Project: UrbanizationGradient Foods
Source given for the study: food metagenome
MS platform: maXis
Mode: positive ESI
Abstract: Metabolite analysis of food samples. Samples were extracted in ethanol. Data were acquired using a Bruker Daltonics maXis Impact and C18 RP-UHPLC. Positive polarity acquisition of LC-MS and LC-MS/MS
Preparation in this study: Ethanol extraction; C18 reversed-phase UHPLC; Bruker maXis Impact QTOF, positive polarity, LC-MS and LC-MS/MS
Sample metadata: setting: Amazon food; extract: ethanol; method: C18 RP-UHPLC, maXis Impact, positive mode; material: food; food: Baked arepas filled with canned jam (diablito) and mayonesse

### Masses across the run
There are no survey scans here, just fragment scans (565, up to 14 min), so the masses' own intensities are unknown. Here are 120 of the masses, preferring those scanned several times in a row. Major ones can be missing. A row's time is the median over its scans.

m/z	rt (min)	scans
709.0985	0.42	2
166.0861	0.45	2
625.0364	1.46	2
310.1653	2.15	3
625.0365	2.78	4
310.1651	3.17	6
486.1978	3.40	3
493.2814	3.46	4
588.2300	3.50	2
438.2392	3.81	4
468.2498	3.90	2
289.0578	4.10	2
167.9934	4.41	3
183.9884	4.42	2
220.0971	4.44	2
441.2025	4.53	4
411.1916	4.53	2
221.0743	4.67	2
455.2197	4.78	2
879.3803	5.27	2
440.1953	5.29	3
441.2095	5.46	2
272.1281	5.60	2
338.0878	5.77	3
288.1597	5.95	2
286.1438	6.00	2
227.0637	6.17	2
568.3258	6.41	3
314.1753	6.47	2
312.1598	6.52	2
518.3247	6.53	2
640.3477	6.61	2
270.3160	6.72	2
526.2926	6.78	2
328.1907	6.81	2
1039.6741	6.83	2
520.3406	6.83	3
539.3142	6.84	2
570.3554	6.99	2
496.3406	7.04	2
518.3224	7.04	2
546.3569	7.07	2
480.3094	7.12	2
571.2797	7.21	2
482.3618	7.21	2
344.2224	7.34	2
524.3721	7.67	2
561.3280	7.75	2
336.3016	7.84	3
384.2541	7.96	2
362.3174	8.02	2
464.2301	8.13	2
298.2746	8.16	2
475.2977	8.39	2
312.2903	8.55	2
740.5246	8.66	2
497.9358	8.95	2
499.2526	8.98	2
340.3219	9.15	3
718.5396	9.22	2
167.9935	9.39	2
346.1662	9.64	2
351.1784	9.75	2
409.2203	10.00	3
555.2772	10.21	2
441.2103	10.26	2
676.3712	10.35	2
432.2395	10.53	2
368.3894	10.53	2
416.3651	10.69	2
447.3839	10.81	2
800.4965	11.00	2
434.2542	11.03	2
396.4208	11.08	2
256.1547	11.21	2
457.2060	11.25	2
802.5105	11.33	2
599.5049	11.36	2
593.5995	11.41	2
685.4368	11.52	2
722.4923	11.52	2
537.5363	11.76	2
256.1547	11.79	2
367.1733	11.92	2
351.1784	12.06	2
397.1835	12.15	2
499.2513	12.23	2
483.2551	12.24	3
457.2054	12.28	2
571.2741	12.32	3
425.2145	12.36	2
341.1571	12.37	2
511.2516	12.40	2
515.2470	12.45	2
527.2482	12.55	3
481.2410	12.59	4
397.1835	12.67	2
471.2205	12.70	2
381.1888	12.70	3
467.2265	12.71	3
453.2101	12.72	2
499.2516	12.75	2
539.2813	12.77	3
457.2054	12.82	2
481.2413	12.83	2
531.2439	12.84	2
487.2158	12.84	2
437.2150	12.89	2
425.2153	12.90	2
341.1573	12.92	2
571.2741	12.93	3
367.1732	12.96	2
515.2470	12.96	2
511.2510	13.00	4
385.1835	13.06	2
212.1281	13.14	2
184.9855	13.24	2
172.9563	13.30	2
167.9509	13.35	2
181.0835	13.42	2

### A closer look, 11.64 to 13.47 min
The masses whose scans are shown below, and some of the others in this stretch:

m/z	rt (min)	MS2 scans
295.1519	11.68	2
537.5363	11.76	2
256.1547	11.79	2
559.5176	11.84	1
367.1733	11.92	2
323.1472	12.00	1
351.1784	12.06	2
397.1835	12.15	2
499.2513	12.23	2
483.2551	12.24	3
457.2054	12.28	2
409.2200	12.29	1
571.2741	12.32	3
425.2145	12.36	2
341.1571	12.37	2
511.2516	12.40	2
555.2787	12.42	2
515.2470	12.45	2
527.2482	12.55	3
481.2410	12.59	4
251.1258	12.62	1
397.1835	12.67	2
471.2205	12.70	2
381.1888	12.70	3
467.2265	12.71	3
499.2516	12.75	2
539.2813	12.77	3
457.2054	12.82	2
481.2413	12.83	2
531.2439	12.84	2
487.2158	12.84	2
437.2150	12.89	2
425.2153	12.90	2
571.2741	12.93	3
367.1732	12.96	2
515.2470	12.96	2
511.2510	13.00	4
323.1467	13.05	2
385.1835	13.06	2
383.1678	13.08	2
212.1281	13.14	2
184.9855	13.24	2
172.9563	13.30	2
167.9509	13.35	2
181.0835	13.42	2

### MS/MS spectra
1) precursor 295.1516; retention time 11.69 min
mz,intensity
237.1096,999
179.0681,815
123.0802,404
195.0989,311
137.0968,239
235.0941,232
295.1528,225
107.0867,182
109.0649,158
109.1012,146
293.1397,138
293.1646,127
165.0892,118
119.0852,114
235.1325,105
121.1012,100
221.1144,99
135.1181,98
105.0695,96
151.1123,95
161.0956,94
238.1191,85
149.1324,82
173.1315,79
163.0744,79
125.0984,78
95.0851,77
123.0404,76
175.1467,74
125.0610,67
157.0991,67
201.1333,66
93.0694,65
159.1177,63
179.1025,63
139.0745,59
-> Best ion formula, uncertain: C11H23N2O7+. This spectrum alone may not be enough to confirm it.

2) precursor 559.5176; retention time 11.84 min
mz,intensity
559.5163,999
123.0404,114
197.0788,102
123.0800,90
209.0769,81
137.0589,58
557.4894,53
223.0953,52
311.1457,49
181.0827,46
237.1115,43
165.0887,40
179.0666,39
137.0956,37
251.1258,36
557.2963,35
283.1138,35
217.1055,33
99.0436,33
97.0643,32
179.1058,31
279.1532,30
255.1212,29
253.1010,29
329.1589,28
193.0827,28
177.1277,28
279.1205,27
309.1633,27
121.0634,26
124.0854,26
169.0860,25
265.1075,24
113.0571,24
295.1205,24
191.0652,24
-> Ion formula C34H68N2NaO2+; adduct and structure open. This ion alone may not settle the call.

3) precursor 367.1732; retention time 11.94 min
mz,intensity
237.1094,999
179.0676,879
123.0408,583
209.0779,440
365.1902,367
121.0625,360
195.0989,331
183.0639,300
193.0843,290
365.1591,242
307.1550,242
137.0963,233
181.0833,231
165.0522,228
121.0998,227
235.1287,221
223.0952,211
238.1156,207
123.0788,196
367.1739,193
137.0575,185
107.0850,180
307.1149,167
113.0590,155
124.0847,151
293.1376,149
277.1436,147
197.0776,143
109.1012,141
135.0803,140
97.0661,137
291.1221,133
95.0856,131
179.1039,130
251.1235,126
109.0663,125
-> Best ion formula, uncertain: C17H28NaO7+. This scan alone may not settle the call.
Fragment ions: m/z 95.0856 C7H11+; m/z 107.0850 C8H11+; m/z 109.1012 C8H13+; m/z 113.0590 C6H9O2+; m/z 121.0625 C6H10NaO+; m/z 123.0788 C6H12NaO+; m/z 135.0803 C9H11O+; m/z 137.0575 C6H10NaO2+; m/z 137.0963 C9H13O+; m/z 165.0522 C7H10NaO3+; m/z 179.0676 C8H12NaO3+; m/z 179.1039 C9H16NaO2+; m/z 181.0833 C8H14NaO3+; m/z 193.0843 C9H14NaO3+; m/z 195.0989 C9H16NaO3+; m/z 197.0776 C8H14NaO4+; m/z 277.1436 C16H21O4+; m/z 293.1376 C16H21O5+; m/z 307.1149 C14H20NaO6+ loss of C3H8O; m/z 307.1550 C17H23O5+; m/z 367.1739 precursor

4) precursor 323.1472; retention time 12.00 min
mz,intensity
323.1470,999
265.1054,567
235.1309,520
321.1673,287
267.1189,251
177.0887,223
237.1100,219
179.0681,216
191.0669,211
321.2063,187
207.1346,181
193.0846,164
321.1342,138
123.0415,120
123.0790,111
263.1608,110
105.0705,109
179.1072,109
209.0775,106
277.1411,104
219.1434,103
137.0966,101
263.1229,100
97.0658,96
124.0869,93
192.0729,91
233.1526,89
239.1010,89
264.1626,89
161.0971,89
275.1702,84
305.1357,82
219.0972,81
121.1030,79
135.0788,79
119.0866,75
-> Likely formula C15H24O6 ([M+Na]+, ion C15H24NaO6+). This scan alone may not settle the call.
Fragment ions: m/z 105.0705 C8H9+; m/z 135.0788 C7H12NaO+; m/z 137.0966 C9H13O+; m/z 177.0887 C9H14NaO2+; m/z 179.0681 C8H12NaO3+; m/z 179.1072 C11H15O2+; m/z 191.0669 C9H12NaO3+; m/z 207.1346 C11H20NaO2+; m/z 235.1309 C12H20NaO3+ loss of C3H4O3; m/z 265.1054 C12H18NaO5+ loss of C3H6O; m/z 267.1189 C12H20NaO5+ loss of C3H4O; m/z 277.1411 C14H22NaO4+ loss of CH2O2; m/z 305.1357 C15H22NaO5+ loss of H2O; m/z 323.1470 precursor

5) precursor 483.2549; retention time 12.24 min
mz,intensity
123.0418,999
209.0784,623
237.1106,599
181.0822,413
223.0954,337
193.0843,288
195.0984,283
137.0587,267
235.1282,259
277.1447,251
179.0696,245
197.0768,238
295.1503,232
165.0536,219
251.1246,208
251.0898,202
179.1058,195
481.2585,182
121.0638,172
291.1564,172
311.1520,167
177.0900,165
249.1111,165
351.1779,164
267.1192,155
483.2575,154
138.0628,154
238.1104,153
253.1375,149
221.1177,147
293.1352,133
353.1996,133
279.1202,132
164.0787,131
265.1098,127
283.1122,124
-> Unassigned.

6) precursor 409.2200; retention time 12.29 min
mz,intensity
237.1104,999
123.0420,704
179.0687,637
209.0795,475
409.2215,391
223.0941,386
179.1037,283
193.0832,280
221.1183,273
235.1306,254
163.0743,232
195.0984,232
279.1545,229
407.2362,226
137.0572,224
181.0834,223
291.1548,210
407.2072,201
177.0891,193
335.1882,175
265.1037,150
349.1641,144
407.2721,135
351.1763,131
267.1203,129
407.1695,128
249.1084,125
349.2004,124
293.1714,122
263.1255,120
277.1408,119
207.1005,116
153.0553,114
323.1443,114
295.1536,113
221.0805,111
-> Best ion formula, uncertain: C20H34NaO7+. This spectrum alone may not be enough to confirm it.
Fragment ions: m/z 137.0572 C6H10NaO2+; m/z 153.0553 C8H9O3+; m/z 177.0891 C9H14NaO2+; m/z 179.0687 C8H12NaO3+; m/z 179.1037 C9H16NaO2+; m/z 181.0834 C8H14NaO3+; m/z 193.0832 C9H14NaO3+; m/z 195.0984 C9H16NaO3+; m/z 207.1005 C12H15O3+; m/z 221.0805 C12H13O4+; m/z 223.0941 C10H16NaO4+; m/z 235.1306 C12H20NaO3+; m/z 249.1084 C12H18NaO4+; m/z 263.1255 C13H20NaO4+; m/z 265.1037 C12H18NaO5+; m/z 267.1203 C12H20NaO5+; m/z 277.1408 C14H22NaO4+; m/z 293.1714 C15H26NaO4+; m/z 295.1536 C16H23O5+; m/z 349.2004 C20H29O5+; m/z 351.1763 C17H28NaO6+ loss of C3H6O; m/z 409.2215 precursor

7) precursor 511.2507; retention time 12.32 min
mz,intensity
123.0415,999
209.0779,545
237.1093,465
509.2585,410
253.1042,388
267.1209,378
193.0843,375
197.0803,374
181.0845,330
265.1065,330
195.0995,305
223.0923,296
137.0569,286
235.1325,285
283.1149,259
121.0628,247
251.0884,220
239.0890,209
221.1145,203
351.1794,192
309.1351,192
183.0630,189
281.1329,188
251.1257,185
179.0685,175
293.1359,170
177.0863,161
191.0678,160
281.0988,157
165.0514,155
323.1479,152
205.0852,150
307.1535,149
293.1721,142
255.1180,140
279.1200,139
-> Best ion formula, uncertain: C22H35N6O8+. This spectrum alone may not be enough to confirm it.
Fragment ions: m/z 121.0628 C6H7N3+•; m/z 177.0863 C6H13N2O4+; m/z 181.0845 C8H11N3O2+•; m/z 191.0678 C7H7N6O+; m/z 193.0843 C9H11N3O2+•; m/z 195.0995 C7H11N6O+; m/z 197.0803 C10H13O4+; m/z 205.0852 C12H13O3+; m/z 221.1145 C9H13N6O+; m/z 223.0923 C7H15N2O6+; m/z 235.1325 C14H19O3+; m/z 239.0890 C8H11N6O3+; m/z 251.1257 C10H15N6O2+; m/z 265.1065 C14H17O5+; m/z 267.1209 C10H15N6O3+; m/z 279.1200 C11H15N6O3+; m/z 293.1359 C12H17N6O3+; m/z 293.1721 C13H21N6O2+; m/z 307.1535 C17H23O5+; m/z 309.1351 C19H19NO3+•; m/z 323.1479 C17H23O6+
Structure candidates for C22H34N6O8 [M+H]+, most likely first: CC(NC(=O)C1CCCN1C(=O)CNC(=O)C1CC(O)CN1C(=O)C1CCCN1C(=O)CN)C(=O)O (0.52); other (0.48)

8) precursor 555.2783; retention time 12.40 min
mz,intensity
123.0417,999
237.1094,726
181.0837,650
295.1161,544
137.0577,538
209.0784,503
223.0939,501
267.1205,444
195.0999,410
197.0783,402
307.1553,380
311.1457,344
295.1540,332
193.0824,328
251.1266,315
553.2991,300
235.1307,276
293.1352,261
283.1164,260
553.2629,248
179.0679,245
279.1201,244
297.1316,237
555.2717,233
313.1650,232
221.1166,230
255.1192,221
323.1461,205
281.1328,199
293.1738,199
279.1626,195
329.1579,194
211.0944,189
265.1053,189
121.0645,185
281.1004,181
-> Ranked ion formulas (unconfirmed): C26H44NaO11+ 0.09.

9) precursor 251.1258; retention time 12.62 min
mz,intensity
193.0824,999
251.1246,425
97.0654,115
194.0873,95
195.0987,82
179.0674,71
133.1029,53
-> Low-mass fragments fit 97.0654 C6H9O+.

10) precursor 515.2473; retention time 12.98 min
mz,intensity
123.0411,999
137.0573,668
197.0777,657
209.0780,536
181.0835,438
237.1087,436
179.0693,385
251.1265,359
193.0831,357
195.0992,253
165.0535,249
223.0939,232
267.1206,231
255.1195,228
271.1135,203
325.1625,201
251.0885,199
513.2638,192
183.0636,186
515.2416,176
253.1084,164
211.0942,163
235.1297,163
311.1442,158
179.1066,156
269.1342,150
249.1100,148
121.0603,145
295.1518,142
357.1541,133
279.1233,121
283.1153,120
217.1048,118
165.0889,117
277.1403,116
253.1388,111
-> Best ion formula, uncertain: C21H35N6O9+. This spectrum alone may not be enough to confirm it.
Fragment ions: m/z 121.0603 C3H9N2O3+; m/z 165.0535 C7H7N3O2+•; m/z 165.0889 C6H9N6+; m/z 179.1066 C11H15O2+; m/z 181.0835 C6H9N6O+; m/z 183.0636 C7H9N3O3+•; m/z 193.0831 C7H9N6O+; m/z 195.0992 C7H11N6O+; m/z 211.0942 C7H11N6O2+; m/z 217.1048 C6H13N6O3+; m/z 223.0939 C8H11N6O2+; m/z 249.1100 C10H13N6O2+; m/z 253.1084 C14H13N4O+; m/z 253.1388 C9H21N2O6+; m/z 267.1206 C10H15N6O3+; m/z 283.1153 C10H15N6O4+; m/z 295.1518 C12H19N6O3+; m/z 311.1442 C11H23N2O8+; m/z 325.1625 C13H21N6O4+; m/z 515.2416 precursor

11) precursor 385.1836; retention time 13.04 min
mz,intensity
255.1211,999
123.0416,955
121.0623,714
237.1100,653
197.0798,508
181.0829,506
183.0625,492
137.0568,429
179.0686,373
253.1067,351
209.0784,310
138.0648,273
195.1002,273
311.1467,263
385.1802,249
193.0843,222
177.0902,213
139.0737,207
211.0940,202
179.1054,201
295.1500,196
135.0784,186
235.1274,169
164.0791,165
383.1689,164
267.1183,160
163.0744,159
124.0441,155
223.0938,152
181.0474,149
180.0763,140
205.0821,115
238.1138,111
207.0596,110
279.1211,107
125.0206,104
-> Likely formula C17H30O8 ([M+Na]+, ion C17H30NaO8+).
Fragment ions: m/z 121.0623 C6H10NaO+; m/z 125.0206 C4H6NaO3+; m/z 135.0784 C7H12NaO+; m/z 137.0568 C6H10NaO2+; m/z 139.0737 C6H12NaO2+; m/z 163.0744 C10H11O2+; m/z 177.0902 C11H13O2+; m/z 179.0686 C8H12NaO3+; m/z 181.0474 C7H10NaO4+; m/z 181.0829 C8H14NaO3+; m/z 183.0625 C7H12NaO4+; m/z 193.0843 C9H14NaO3+; m/z 197.0798 C10H13O4+; m/z 211.0940 C9H16NaO4+; m/z 223.0938 C10H16NaO4+; m/z 255.1211 C11H20NaO5+; m/z 279.1211 C13H20NaO5+; m/z 295.1500 C14H24NaO5+ loss of C3H6O3; m/z 311.1467 C14H24NaO6+ loss of C3H6O2; m/z 385.1802 precursor

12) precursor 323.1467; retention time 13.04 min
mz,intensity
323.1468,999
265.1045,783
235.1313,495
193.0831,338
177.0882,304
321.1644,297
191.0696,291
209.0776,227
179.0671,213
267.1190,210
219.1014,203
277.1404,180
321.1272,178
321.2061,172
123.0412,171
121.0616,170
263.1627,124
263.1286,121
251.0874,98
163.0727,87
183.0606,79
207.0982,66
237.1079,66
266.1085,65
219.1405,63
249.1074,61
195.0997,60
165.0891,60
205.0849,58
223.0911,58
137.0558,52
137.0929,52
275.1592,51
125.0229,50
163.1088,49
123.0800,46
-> Best ion formula, uncertain: C15H24NaO6+. This scan alone may not settle the call.
Fragment ions: m/z 121.0616 C6H10NaO+; m/z 123.0800 C8H11O+; m/z 125.0229 C6H5O3+; m/z 137.0929 C7H14NaO+; m/z 163.0727 C8H12NaO2+; m/z 163.1088 C9H16NaO+; m/z 165.0891 C8H14NaO2+; m/z 177.0882 C9H14NaO2+; m/z 179.0671 C8H12NaO3+; m/z 193.0831 C9H14NaO3+; m/z 195.0997 C9H16NaO3+; m/z 205.0849 C12H13O3+; m/z 207.0982 C10H16NaO3+; m/z 219.1014 C13H15O3+; m/z 235.1313 C12H20NaO3+ loss of C3H4O3; m/z 263.1286 C15H19O4+; m/z 265.1045 C12H18NaO5+ loss of C3H6O; m/z 267.1190 C12H20NaO5+ loss of C3H4O; m/z 277.1404 C14H22NaO4+ loss of CH2O2; m/z 323.1468 precursor

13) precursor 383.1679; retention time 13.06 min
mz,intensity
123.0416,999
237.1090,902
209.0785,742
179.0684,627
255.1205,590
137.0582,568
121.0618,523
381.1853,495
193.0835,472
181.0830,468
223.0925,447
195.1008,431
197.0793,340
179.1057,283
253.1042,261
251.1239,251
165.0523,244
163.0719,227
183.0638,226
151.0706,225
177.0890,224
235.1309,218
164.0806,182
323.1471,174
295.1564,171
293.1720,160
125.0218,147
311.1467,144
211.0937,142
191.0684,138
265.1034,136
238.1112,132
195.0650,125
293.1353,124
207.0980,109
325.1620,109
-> Likely formula C17H28O8 ([M+Na]+, ion C17H28NaO8+).
Fragment ions: m/z 121.0618 C6H10NaO+; m/z 125.0218 C4H6NaO3+; m/z 137.0582 C6H10NaO2+; m/z 163.0719 C8H12NaO2+; m/z 165.0523 C7H10NaO3+; m/z 177.0890 C9H14NaO2+; m/z 179.0684 C8H12NaO3+; m/z 179.1057 C11H15O2+; m/z 181.0830 C8H14NaO3+; m/z 191.0684 C9H12NaO3+; m/z 193.0835 C9H14NaO3+; m/z 195.0650 C10H11O4+; m/z 195.1008 C11H15O3+; m/z 197.0793 C8H14NaO4+; m/z 211.0937 C9H16NaO4+; m/z 235.1309 C12H20NaO3+; m/z 253.1042 C11H18NaO5+; m/z 255.1205 C11H20NaO5+; m/z 265.1034 C12H18NaO5+; m/z 293.1353 C14H22NaO5+ loss of C3H6O3; m/z 293.1720 C15H26NaO4+ loss of C2H2O4; m/z 311.1467 C14H24NaO6+ loss of C3H4O2; m/z 323.1471 C15H24NaO6+ loss of C2H4O2; m/z 325.1620 C15H26NaO6+ loss of C2H2O2

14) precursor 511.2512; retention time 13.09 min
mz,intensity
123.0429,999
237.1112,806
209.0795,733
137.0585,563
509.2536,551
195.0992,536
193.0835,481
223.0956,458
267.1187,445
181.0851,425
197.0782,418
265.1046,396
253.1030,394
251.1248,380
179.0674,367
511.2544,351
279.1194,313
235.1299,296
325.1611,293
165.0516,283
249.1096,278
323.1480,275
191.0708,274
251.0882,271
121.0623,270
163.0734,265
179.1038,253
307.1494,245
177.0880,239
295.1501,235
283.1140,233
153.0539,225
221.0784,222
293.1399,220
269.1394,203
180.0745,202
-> Best ion formula, uncertain: C22H35N6O8+. This spectrum alone may not be enough to confirm it.
Fragment ions: m/z 137.0585 C6H7N3O+•; m/z 153.0539 C8H9O3+; m/z 163.0734 C6H7N6+; m/z 177.0880 C7H9N6+; m/z 179.0674 C6H7N6O+; m/z 179.1038 C7H11N6+; m/z 181.0851 C10H13O3+; m/z 191.0708 C11H11O3+; m/z 193.0835 C7H9N6O+; m/z 195.0992 C7H11N6O+; m/z 197.0782 C6H9N6O2+; m/z 221.0784 C8H9N6O2+; m/z 223.0956 C12H15O4+; m/z 249.1096 C10H13N6O2+; m/z 253.1030 C8H17N2O7+; m/z 265.1046 C10H13N6O3+; m/z 293.1399 C19H19NO2+•; m/z 307.1494 C12H23N2O7+; m/z 323.1480 C17H23O6+; m/z 511.2544 precursor
Structure candidates for C22H34N6O8 [M+H]+, most likely first: CC(NC(=O)C1CCCN1C(=O)CNC(=O)C1CC(O)CN1C(=O)C1CCCN1C(=O)CN)C(=O)O (0.52); other (0.48)

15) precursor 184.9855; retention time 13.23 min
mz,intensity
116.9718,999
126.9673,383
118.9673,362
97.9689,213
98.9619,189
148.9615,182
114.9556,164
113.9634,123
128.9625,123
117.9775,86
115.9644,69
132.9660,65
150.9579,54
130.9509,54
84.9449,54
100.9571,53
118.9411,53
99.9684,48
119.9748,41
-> Reads as inorganic or metal-containing ion.

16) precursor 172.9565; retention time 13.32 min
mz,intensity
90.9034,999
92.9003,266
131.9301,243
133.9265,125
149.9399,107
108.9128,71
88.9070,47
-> Reads as inorganic or metal-containing ion.

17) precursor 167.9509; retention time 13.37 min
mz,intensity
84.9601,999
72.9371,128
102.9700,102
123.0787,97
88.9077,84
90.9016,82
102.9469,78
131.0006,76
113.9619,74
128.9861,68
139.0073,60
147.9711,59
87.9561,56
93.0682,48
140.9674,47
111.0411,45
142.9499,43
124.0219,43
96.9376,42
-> Reads as inorganic or metal-containing ion.

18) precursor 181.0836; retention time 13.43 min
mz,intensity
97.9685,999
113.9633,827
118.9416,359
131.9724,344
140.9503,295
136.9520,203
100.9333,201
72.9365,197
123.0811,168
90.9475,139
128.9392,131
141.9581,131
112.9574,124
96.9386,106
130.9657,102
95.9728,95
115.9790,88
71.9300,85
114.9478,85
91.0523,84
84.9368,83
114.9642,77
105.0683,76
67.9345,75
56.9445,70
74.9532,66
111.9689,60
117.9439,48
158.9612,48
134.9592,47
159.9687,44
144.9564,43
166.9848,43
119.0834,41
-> Reads as inorganic or metal-containing ion.

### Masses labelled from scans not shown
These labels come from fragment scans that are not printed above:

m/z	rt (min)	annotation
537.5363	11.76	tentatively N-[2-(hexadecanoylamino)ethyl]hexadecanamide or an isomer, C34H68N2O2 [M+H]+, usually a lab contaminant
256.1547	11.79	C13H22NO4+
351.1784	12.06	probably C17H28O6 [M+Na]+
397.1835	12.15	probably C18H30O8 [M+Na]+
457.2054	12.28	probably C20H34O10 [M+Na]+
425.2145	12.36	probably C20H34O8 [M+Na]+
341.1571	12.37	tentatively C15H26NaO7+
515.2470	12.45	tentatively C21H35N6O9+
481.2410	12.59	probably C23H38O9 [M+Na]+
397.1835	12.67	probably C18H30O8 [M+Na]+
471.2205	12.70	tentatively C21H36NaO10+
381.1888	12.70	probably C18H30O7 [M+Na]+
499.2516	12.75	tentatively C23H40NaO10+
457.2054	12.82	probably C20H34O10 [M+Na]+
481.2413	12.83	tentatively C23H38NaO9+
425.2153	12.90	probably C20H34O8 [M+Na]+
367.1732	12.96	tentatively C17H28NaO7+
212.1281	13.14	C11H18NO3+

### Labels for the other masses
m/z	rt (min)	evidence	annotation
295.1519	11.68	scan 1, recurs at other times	tentatively C11H23N2O7+ (perhaps background, or a peak's tail)
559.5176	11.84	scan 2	probably C34H68N2NaO2+
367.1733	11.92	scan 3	tentatively C17H28NaO7+
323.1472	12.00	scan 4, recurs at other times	probably C15H24O6 [M+Na]+ (perhaps background, or a peak's tail)
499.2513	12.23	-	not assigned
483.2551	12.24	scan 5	not assigned
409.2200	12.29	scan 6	tentatively C20H34NaO7+
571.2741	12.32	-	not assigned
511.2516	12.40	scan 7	tentatively C22H35N6O8+
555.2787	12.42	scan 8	not assigned
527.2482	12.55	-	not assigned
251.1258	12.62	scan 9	not assigned
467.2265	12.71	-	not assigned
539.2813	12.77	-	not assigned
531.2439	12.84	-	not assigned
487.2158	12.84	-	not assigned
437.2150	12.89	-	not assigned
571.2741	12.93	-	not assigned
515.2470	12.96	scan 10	tentatively C21H35N6O9+
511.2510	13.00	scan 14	tentatively C22H35N6O8+
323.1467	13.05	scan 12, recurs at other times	tentatively C15H24NaO6+ (perhaps background, or a peak's tail)
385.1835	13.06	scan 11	probably C17H30O8 [M+Na]+
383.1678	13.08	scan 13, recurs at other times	probably C17H28O8 [M+Na]+ (perhaps background, or a peak's tail)
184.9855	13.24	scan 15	probably an inorganic or metal-containing ion
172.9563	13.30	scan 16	probably an inorganic or metal-containing ion
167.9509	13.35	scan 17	probably an inorganic or metal-containing ion
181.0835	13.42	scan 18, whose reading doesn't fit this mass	not assigned